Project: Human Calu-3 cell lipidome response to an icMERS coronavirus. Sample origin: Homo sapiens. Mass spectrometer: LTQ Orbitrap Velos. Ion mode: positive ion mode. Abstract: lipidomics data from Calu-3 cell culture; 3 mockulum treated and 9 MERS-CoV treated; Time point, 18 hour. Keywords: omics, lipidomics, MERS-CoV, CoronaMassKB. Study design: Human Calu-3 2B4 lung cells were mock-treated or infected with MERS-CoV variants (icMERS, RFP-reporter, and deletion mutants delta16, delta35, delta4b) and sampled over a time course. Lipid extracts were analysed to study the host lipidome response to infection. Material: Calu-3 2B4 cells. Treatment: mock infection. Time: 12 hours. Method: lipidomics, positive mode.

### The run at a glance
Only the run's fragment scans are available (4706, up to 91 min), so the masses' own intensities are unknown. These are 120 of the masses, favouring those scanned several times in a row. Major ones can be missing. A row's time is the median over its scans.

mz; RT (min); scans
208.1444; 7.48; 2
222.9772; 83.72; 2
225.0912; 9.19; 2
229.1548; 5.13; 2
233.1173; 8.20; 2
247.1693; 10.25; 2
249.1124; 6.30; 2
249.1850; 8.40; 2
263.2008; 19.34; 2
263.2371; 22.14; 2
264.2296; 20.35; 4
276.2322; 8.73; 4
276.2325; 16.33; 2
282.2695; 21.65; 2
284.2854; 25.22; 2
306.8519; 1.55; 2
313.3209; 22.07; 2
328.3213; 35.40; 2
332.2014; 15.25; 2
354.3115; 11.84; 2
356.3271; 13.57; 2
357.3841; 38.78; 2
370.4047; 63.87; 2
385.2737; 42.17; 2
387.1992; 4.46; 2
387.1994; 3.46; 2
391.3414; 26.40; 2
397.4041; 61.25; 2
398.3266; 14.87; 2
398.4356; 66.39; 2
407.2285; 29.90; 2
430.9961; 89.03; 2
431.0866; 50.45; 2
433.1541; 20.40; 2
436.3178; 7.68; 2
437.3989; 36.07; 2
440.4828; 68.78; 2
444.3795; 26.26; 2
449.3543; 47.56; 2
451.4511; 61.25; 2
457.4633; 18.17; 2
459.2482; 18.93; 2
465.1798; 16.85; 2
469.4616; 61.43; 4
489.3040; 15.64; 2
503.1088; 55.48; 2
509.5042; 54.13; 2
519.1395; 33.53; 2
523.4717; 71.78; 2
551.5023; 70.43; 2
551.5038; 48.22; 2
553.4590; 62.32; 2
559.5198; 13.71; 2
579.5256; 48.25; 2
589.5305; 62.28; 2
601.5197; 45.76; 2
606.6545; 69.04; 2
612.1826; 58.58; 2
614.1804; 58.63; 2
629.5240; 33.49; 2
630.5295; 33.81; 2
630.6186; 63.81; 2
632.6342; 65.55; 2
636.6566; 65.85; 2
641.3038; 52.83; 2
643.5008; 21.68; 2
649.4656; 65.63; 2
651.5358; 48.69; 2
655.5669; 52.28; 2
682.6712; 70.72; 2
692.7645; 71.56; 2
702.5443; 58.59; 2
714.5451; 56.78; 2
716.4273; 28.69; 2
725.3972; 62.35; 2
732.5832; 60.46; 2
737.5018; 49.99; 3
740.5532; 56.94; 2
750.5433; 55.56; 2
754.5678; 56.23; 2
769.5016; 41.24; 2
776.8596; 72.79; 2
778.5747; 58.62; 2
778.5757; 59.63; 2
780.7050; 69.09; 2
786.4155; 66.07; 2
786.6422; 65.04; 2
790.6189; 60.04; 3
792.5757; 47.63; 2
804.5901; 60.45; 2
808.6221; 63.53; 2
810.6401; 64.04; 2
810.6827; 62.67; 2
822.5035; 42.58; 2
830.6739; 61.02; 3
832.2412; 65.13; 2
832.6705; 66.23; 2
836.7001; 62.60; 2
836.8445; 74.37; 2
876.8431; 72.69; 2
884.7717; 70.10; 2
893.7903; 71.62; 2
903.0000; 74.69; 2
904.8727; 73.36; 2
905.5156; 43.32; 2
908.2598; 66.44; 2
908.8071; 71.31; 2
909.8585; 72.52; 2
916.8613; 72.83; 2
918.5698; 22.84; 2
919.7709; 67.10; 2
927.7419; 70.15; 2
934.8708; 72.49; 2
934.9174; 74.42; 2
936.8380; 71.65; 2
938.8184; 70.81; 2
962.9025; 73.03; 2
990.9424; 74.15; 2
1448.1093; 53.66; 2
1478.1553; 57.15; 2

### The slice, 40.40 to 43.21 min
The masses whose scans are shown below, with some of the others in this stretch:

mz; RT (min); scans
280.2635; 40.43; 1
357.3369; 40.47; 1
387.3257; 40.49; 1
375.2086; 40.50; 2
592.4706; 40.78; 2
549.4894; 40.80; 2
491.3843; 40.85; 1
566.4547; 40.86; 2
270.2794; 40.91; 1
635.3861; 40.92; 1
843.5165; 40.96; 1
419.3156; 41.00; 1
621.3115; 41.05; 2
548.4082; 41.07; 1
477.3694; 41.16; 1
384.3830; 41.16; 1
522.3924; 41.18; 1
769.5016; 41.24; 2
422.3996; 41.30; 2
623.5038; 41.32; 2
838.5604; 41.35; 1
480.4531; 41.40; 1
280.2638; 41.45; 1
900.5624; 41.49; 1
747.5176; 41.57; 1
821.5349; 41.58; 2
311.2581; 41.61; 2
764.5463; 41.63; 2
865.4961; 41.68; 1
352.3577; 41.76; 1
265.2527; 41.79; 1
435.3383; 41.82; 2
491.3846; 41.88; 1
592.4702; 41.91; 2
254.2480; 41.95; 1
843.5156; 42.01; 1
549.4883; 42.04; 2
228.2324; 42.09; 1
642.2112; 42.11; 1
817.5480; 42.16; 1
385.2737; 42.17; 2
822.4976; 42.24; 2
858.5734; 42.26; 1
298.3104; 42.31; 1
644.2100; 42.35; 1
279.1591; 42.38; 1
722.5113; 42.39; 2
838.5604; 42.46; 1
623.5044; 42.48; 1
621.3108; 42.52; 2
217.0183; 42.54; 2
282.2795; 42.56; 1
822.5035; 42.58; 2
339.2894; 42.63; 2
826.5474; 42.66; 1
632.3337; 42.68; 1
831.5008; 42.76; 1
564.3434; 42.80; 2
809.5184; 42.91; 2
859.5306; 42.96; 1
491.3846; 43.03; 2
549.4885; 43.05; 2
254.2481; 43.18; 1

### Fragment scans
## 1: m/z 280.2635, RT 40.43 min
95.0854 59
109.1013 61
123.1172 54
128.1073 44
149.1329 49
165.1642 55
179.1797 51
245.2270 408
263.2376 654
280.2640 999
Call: The ion is C18H34NO+. Likely class: Fatty Acyls.
Peak formulas, by exact mass:
- 280.2640 C18H34NO+ precursor
- 263.2376 C18H31O+ (NH3 lost)
- 245.2270 C18H29+ (H2O + NH3 lost)
- 179.1797 C13H23+
- 165.1642 C12H21+
- 149.1329 C11H17+
- 128.1073 C7H14NO+
- 123.1172 C9H15+
- 109.1013 C8H13+
- 95.0854 C7H11+

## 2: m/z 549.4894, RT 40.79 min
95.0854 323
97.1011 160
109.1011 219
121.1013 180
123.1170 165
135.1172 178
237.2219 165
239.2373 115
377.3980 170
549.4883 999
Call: C35H65O4+; most likely C35H66O5 as [M+H-H2O]+. No structure assigned. Likely class: Glycerolipids.
Peak formulas, by exact mass:
- 549.4883 C35H65O4+ precursor
- 239.2373 C16H31O+
- 237.2219 C16H29O+
- 135.1172 C10H15+
- 123.1170 C9H15+
- 121.1013 C9H13+
- 109.1011 C8H13+
- 97.1011 C7H13+
- 95.0854 C7H11+

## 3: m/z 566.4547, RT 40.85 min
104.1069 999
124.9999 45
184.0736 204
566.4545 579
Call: The ion is C30H65NO6P+. Likely class: Glycerophospholipids.
Peak formulas, by exact mass:
- 566.4545 C30H65NO6P+ precursor
- 184.0736 C5H15NO4P+
- 124.9999 C2H6O4P+
- 104.1069 C5H14NO+

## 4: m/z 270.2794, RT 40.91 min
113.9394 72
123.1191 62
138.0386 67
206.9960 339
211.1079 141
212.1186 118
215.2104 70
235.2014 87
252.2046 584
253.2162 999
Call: Best ion formula, uncertain: C17H36NO+. A better scan would help confirm this.

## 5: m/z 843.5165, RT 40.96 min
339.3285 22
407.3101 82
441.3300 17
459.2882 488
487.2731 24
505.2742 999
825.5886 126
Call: The ion is C46H77NaO10P+. A better scan would help confirm this.

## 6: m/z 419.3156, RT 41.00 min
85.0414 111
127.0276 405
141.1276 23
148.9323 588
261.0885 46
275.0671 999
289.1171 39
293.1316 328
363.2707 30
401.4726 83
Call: The ion is C26H43O4+. A better scan would help confirm this. Much of the strong signal is not assigned to this ion.

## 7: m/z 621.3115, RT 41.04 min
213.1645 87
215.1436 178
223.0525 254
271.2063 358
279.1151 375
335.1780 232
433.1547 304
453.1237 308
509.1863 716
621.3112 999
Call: C33H51O7P2+; most likely C33H50O7P2 as [M+H]+. No structure assigned. Likely class: Benzene and substituted derivatives.
Peak formulas, by exact mass:
- 621.3112 C33H51O7P2+ precursor
- 509.1863 C25H35O7P2+
- 453.1237 C21H27O7P2+
- 433.1547 C19H31O7P2+
- 335.1780 C19H28O3P+
- 279.1151 C15H20O3P+
- 271.2063 C19H27O+
- 223.0525 C11H12O3P+
- 215.1436 C15H19O+
- 213.1645 C16H21+

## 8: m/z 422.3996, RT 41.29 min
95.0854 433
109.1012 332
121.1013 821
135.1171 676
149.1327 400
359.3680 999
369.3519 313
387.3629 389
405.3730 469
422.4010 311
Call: Best ion formula, uncertain: C27H52NO2+.
Peak formulas, by exact mass:
- 422.4010 C27H52NO2+ precursor
- 405.3730 C27H49O2+ (NH3 lost)
- 387.3629 C27H47O+ (H2O + NH3 lost)
- 369.3519 C27H45+ (2 H2O + NH3 lost)
- 359.3680 C26H47+ (CH5NO2 lost)
- 149.1327 C11H17+
- 135.1171 C10H15+
- 121.1013 C9H13+
- 109.1012 C8H13+
- 95.0854 C7H11+

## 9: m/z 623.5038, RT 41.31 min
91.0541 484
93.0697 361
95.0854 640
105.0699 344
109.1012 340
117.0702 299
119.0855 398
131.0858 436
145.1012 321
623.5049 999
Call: C41H67O4+; most likely C41H68O5 as [M+H-H2O]+. No structure assigned. Likely class: Glycerolipids.
Peak formulas, by exact mass:
- 623.5049 C41H67O4+ precursor
- 145.1012 C11H13+
- 131.0858 C10H11+
- 119.0855 C9H11+
- 117.0702 C9H9+
- 109.1012 C8H13+
- 105.0699 C8H9+
- 95.0854 C7H11+
- 93.0697 C7H9+
- 91.0541 C7H7+

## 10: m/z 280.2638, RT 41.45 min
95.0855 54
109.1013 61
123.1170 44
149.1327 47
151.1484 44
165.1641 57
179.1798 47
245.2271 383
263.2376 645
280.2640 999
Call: The ion is C18H34NO+. Likely class: Fatty Acyls.
Peak formulas, by exact mass:
- 280.2640 C18H34NO+ precursor
- 263.2376 C18H31O+ (NH3 lost)
- 245.2271 C18H29+ (H2O + NH3 lost)
- 179.1798 C13H23+
- 165.1641 C12H21+
- 151.1484 C11H19+
- 149.1327 C11H17+
- 123.1170 C9H15+
- 109.1013 C8H13+
- 95.0855 C7H11+

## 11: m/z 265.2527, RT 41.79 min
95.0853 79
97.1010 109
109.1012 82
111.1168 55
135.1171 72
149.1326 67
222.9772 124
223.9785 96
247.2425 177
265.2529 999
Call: The ion is C18H33O+. Likely class: Fatty Acyls.
Peak formulas, by exact mass:
- 265.2529 C18H33O+ precursor
- 247.2425 C18H31+ (H2O lost)
- 149.1326 C11H17+
- 135.1171 C10H15+
- 111.1168 C8H15+
- 109.1012 C8H13+
- 97.1010 C7H13+
- 95.0853 C7H11+

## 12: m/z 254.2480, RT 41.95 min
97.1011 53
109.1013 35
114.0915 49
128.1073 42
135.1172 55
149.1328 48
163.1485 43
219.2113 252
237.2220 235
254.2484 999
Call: C16H32NO+; most likely C16H31NO as [M+H]+. No structure assigned. Likely class: Fatty Acyls.
Peak formulas, by exact mass:
- 254.2484 C16H32NO+ precursor
- 237.2220 C16H29O+ (NH3 lost)
- 219.2113 C16H27+ (H2O + NH3 lost)
- 135.1172 C10H15+
- 128.1073 C7H14NO+
- 114.0915 C6H12NO+
- 109.1013 C8H13+
- 97.1011 C7H13+

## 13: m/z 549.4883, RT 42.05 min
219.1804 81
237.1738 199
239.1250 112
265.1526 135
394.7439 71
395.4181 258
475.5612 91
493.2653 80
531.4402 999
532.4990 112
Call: The ion is C35H65O4+. A better scan would help confirm this. Much of the strong signal is not assigned to this ion.

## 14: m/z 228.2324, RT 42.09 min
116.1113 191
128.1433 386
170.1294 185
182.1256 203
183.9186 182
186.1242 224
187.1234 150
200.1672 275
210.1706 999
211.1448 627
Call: Fragments with one fitting formula: 128.1433 C8H18N+.

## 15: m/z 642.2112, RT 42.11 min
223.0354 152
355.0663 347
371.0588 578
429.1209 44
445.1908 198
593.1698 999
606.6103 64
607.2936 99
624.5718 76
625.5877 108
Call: Reads as siloxane background ion. A better scan would help confirm this.

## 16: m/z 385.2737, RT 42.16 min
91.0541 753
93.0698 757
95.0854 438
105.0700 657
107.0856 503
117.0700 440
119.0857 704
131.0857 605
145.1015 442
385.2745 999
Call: The ion is C25H37O3+.
Peak formulas, by exact mass:
- 385.2745 C25H37O3+ precursor
- 145.1015 C11H13+
- 131.0857 C10H11+
- 119.0857 C9H11+
- 117.0700 C9H9+
- 107.0856 C8H11+
- 105.0700 C8H9+
- 95.0854 C7H11+
- 93.0698 C7H9+
- 91.0541 C7H7+

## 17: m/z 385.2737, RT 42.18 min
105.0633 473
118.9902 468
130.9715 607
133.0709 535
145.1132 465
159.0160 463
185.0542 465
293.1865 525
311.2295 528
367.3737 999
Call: Best ion formula, uncertain: C25H37O3+. Much of the strong signal is not assigned to this ion.

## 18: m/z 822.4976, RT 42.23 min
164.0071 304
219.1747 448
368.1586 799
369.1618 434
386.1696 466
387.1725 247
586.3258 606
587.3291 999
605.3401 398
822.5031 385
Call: Best ion formula, uncertain: C44H72NO13+. A better scan would help confirm this.

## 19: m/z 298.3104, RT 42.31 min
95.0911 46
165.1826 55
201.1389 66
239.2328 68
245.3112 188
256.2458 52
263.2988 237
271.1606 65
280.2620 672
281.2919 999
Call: Best ion formula, uncertain: C19H40NO+.

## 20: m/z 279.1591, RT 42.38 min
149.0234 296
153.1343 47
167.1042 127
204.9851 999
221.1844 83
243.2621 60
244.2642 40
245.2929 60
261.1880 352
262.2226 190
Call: C16H23O4+; most likely C16H22O4 as [M+H]+. No structure assigned. Much of the strong signal is not assigned to this ion.

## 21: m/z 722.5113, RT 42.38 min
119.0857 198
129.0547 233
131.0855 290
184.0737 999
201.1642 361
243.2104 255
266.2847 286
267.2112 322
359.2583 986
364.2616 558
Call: The ion is C41H73NO7P+. Likely class: Glycerophospholipids.
Peak formulas, by exact mass:
- 364.2616 C18H39NO4P+
- 359.2583 C23H35O3+
- 267.2112 C20H27+
- 266.2847 C18H36N+
- 243.2104 C18H27+
- 201.1642 C15H21+
- 184.0737 C5H15NO4P+
- 131.0855 C10H11+
- 129.0547 C6H9O3+
- 119.0857 C9H11+

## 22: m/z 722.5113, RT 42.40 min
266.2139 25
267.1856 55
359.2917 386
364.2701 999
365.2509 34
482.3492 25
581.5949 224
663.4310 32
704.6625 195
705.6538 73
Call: The ion is C41H73NO7P+. A better scan would help confirm this.

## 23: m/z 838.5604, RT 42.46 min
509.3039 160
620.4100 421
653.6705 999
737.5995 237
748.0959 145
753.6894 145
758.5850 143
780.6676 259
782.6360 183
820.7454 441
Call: Best ion formula, uncertain: C46H81NO10P+. Much of the strong signal is not assigned to this ion.

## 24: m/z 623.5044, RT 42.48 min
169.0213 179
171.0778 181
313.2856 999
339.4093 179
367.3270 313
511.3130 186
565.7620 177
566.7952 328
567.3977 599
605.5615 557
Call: Best ion formula, uncertain: C41H67O4+. Much of the strong signal is not assigned to this ion.

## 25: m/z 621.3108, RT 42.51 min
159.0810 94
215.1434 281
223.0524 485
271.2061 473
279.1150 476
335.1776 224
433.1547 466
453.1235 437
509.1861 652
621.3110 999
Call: C33H51O7P2+; most likely C33H50O7P2 as [M+H]+. No structure assigned. Likely class: Benzene and substituted derivatives.
Peak formulas, by exact mass:
- 621.3110 C33H51O7P2+ precursor
- 509.1861 C25H35O7P2+
- 453.1235 C21H27O7P2+
- 433.1547 C19H31O7P2+
- 335.1776 C19H28O3P+
- 279.1150 C15H20O3P+
- 271.2061 C19H27O+
- 223.0524 C11H12O3P+
- 215.1434 C15H19O+
- 159.0810 C11H11O+

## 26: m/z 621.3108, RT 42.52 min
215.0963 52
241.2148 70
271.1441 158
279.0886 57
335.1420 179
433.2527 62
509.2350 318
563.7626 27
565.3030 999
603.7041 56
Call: The ion is C33H51O7P2+. A better scan would help confirm this. Much of the strong signal is not assigned to this ion.

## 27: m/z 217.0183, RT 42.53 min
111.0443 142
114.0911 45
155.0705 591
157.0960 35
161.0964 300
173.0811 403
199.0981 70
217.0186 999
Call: Fragments with one fitting formula: 111.0443 C6H7O2+.

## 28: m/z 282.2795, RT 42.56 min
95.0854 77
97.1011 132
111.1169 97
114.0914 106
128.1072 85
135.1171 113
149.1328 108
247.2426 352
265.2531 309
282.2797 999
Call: A weak lead: FA 18:1 amide, C18H35NO, [M+H]+.
Peak formulas, by exact mass:
- 282.2797 C18H36NO+ precursor
- 265.2531 C18H33O+ (NH3 lost)
- 247.2426 C18H31+ (H2O + NH3 lost)
- 149.1328 C11H17+
- 135.1171 C10H15+
- 128.1072 C7H14NO+
- 114.0914 C6H12NO+
- 111.1169 C8H15+
- 97.1011 C7H13+
- 95.0854 C7H11+

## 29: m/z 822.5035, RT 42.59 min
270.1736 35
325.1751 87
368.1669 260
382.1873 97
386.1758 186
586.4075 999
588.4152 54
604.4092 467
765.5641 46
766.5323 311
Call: C48H69N3NaO7+; most likely C48H69N3O7 as [M+Na]+. No structure assigned. A better scan would help confirm this.
Structure candidates for C48H69N3O7 [M+Na]+, most likely first:
- CC(C)(C)c1cc(Cn2c(=O)n(Cc3cc(C(C)(C)C)c(O)c(C(C)(C)C)c3)c(=O)n(Cc3cc(C(C)(C)C)c(O)c(C(C)(C)CO)c3)c2=O)cc(C(C)(C)C)c1O (in silico) (5%)
- CC(C)(C)c1cc(Cn2c(=O)n(Cc3cc(C(C)(C)C)c(O)c(C(C)(C)C)c3)c(=O)n(C(O)c3cc(C(C)(C)C)c(O)c(C(C)(C)C)c3)c2=O)cc(C(C)(C)C)c1O (in silico) (3%)
- CC(C)(C)c1cc(Cn2c(=O)n(Cc3cc(C(C)(C)C)c(O)c(C(C)(C)C)c3)c(=O)n(Cc3cc(C(C)(C)C)c(O)c(C(C)(C)C)c3O)c2=O)cc(C(C)(C)C)c1O (in silico) (3%)
- other (89%)
Peak formulas, by exact mass:
- 604.4092 C35H55N3NaO4+
- 586.4075 C33H57NNaO6+
- 386.1758 C25H24NO3+
- 382.1873 C19H28NO7+
- 325.1751 C14H26N2NaO5+

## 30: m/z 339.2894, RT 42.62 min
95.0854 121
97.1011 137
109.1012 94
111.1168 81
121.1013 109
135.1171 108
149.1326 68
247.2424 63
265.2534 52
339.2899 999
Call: The ion is C21H39O3+.
Peak formulas, by exact mass:
- 339.2899 C21H39O3+ precursor
- 265.2534 C18H33O+ (C3H6O2 lost)
- 247.2424 C18H31+ (C3H8O3 lost)
- 149.1326 C11H17+
- 135.1171 C10H15+
- 121.1013 C9H13+
- 111.1168 C8H15+
- 109.1012 C8H13+
- 97.1011 C7H13+
- 95.0854 C7H11+

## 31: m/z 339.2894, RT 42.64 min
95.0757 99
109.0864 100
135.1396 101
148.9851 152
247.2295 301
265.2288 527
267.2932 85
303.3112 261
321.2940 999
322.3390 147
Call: The ion is C21H39O3+. A better scan would help confirm this. Much of the strong signal is not assigned to this ion.

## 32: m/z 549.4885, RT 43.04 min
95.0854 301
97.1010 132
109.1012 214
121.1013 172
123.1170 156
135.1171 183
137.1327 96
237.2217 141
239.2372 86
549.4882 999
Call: C35H65O4+; most likely C35H66O5 as [M+H-H2O]+. No structure assigned. Likely class: Glycerolipids.
Peak formulas, by exact mass:
- 549.4882 C35H65O4+ precursor
- 239.2372 C16H31O+
- 237.2217 C16H29O+
- 137.1327 C10H17+
- 135.1171 C10H15+
- 123.1170 C9H15+
- 121.1013 C9H13+
- 109.1012 C8H13+
- 97.1010 C7H13+
- 95.0854 C7H11+

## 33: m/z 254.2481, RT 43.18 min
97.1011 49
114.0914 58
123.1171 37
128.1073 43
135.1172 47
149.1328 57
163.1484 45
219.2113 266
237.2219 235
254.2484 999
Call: C16H32NO+; most likely C16H31NO as [M+H]+. No structure assigned. Likely class: Fatty Acyls.
Peak formulas, by exact mass:
- 254.2484 C16H32NO+ precursor
- 237.2219 C16H29O+ (NH3 lost)
- 219.2113 C16H27+ (H2O + NH3 lost)
- 135.1172 C10H15+
- 128.1073 C7H14NO+
- 123.1171 C9H15+
- 114.0914 C6H12NO+
- 97.1011 C7H13+

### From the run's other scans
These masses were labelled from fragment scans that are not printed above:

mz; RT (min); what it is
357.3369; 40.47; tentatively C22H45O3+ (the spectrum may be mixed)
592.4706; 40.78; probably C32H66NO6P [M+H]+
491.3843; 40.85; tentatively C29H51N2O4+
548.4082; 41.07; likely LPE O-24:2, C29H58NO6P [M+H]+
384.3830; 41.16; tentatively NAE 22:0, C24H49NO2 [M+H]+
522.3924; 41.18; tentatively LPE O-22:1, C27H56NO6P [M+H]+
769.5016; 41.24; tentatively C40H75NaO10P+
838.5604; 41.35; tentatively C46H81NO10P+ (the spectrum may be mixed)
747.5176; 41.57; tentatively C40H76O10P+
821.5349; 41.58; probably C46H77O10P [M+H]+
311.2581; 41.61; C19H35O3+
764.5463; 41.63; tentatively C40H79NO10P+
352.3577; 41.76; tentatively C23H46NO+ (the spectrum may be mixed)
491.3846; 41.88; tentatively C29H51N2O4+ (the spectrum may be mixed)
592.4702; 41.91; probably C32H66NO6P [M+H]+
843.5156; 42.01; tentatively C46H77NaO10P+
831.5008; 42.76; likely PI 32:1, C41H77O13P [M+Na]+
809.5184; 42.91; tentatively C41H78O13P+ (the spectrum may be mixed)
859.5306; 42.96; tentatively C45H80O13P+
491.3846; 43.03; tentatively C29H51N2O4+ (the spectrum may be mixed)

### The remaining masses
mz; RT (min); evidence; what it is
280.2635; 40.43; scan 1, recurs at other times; C18H34NO+ (perhaps background, or a peak's tail)
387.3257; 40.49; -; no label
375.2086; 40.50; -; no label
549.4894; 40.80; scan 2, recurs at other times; probably C35H66O5 [M+H-H2O]+ (perhaps background, or a peak's tail)
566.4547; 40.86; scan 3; C30H65NO6P+
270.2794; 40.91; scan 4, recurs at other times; tentatively C17H36NO+ (perhaps background, or a peak's tail)
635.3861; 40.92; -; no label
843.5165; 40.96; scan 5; probably C46H77NaO10P+
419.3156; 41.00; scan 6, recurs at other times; probably C26H43O4+ (the spectrum may be mixed) (perhaps background, or a peak's tail)
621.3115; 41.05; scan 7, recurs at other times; probably C33H50O7P2 [M+H]+ (perhaps background, or a peak's tail)
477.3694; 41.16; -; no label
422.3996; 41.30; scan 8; tentatively C27H52NO2+
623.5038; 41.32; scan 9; probably C41H68O5 [M+H-H2O]+
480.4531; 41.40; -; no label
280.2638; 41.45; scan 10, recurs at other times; C18H34NO+ (perhaps background, or a peak's tail)
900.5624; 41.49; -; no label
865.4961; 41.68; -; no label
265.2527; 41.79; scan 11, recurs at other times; C18H33O+ (perhaps background, or a peak's tail)
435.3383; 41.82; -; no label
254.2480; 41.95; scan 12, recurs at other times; probably C16H31NO [M+H]+ (perhaps background, or a peak's tail)
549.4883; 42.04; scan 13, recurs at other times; probably C35H65O4+ (the spectrum may be mixed) (perhaps background, or a peak's tail)
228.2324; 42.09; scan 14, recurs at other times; no label (perhaps background, or a peak's tail)
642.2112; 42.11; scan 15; probably a siloxane background ion
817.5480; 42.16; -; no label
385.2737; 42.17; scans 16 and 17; C25H37O3+
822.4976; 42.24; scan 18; tentatively C44H72NO13+
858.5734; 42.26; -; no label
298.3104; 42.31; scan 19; tentatively C19H40NO+
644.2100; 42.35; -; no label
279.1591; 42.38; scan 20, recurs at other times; probably C16H22O4 [M+H]+ (the spectrum may be mixed) (perhaps background, or a peak's tail)
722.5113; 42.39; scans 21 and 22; C41H73NO7P+
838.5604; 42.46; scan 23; tentatively C46H81NO10P+ (the spectrum may be mixed)
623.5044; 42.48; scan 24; tentatively C41H67O4+ (the spectrum may be mixed)
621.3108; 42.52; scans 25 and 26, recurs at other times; probably C33H50O7P2 [M+H]+ (perhaps background, or a peak's tail)
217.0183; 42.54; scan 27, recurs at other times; no label (perhaps background, or a peak's tail)
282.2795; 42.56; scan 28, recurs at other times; tentatively FA 18:1 amide, C18H35NO [M+H]+, usually a lab contaminant (perhaps background, or a peak's tail)
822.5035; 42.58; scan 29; probably C48H69N3O7 [M+Na]+
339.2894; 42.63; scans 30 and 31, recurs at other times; C21H39O3+ (perhaps background, or a peak's tail)
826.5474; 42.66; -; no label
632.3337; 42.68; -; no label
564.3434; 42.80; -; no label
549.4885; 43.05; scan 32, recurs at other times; probably C35H66O5 [M+H-H2O]+ (perhaps background, or a peak's tail)
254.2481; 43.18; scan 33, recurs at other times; probably C16H31NO [M+H]+ (perhaps background, or a peak's tail)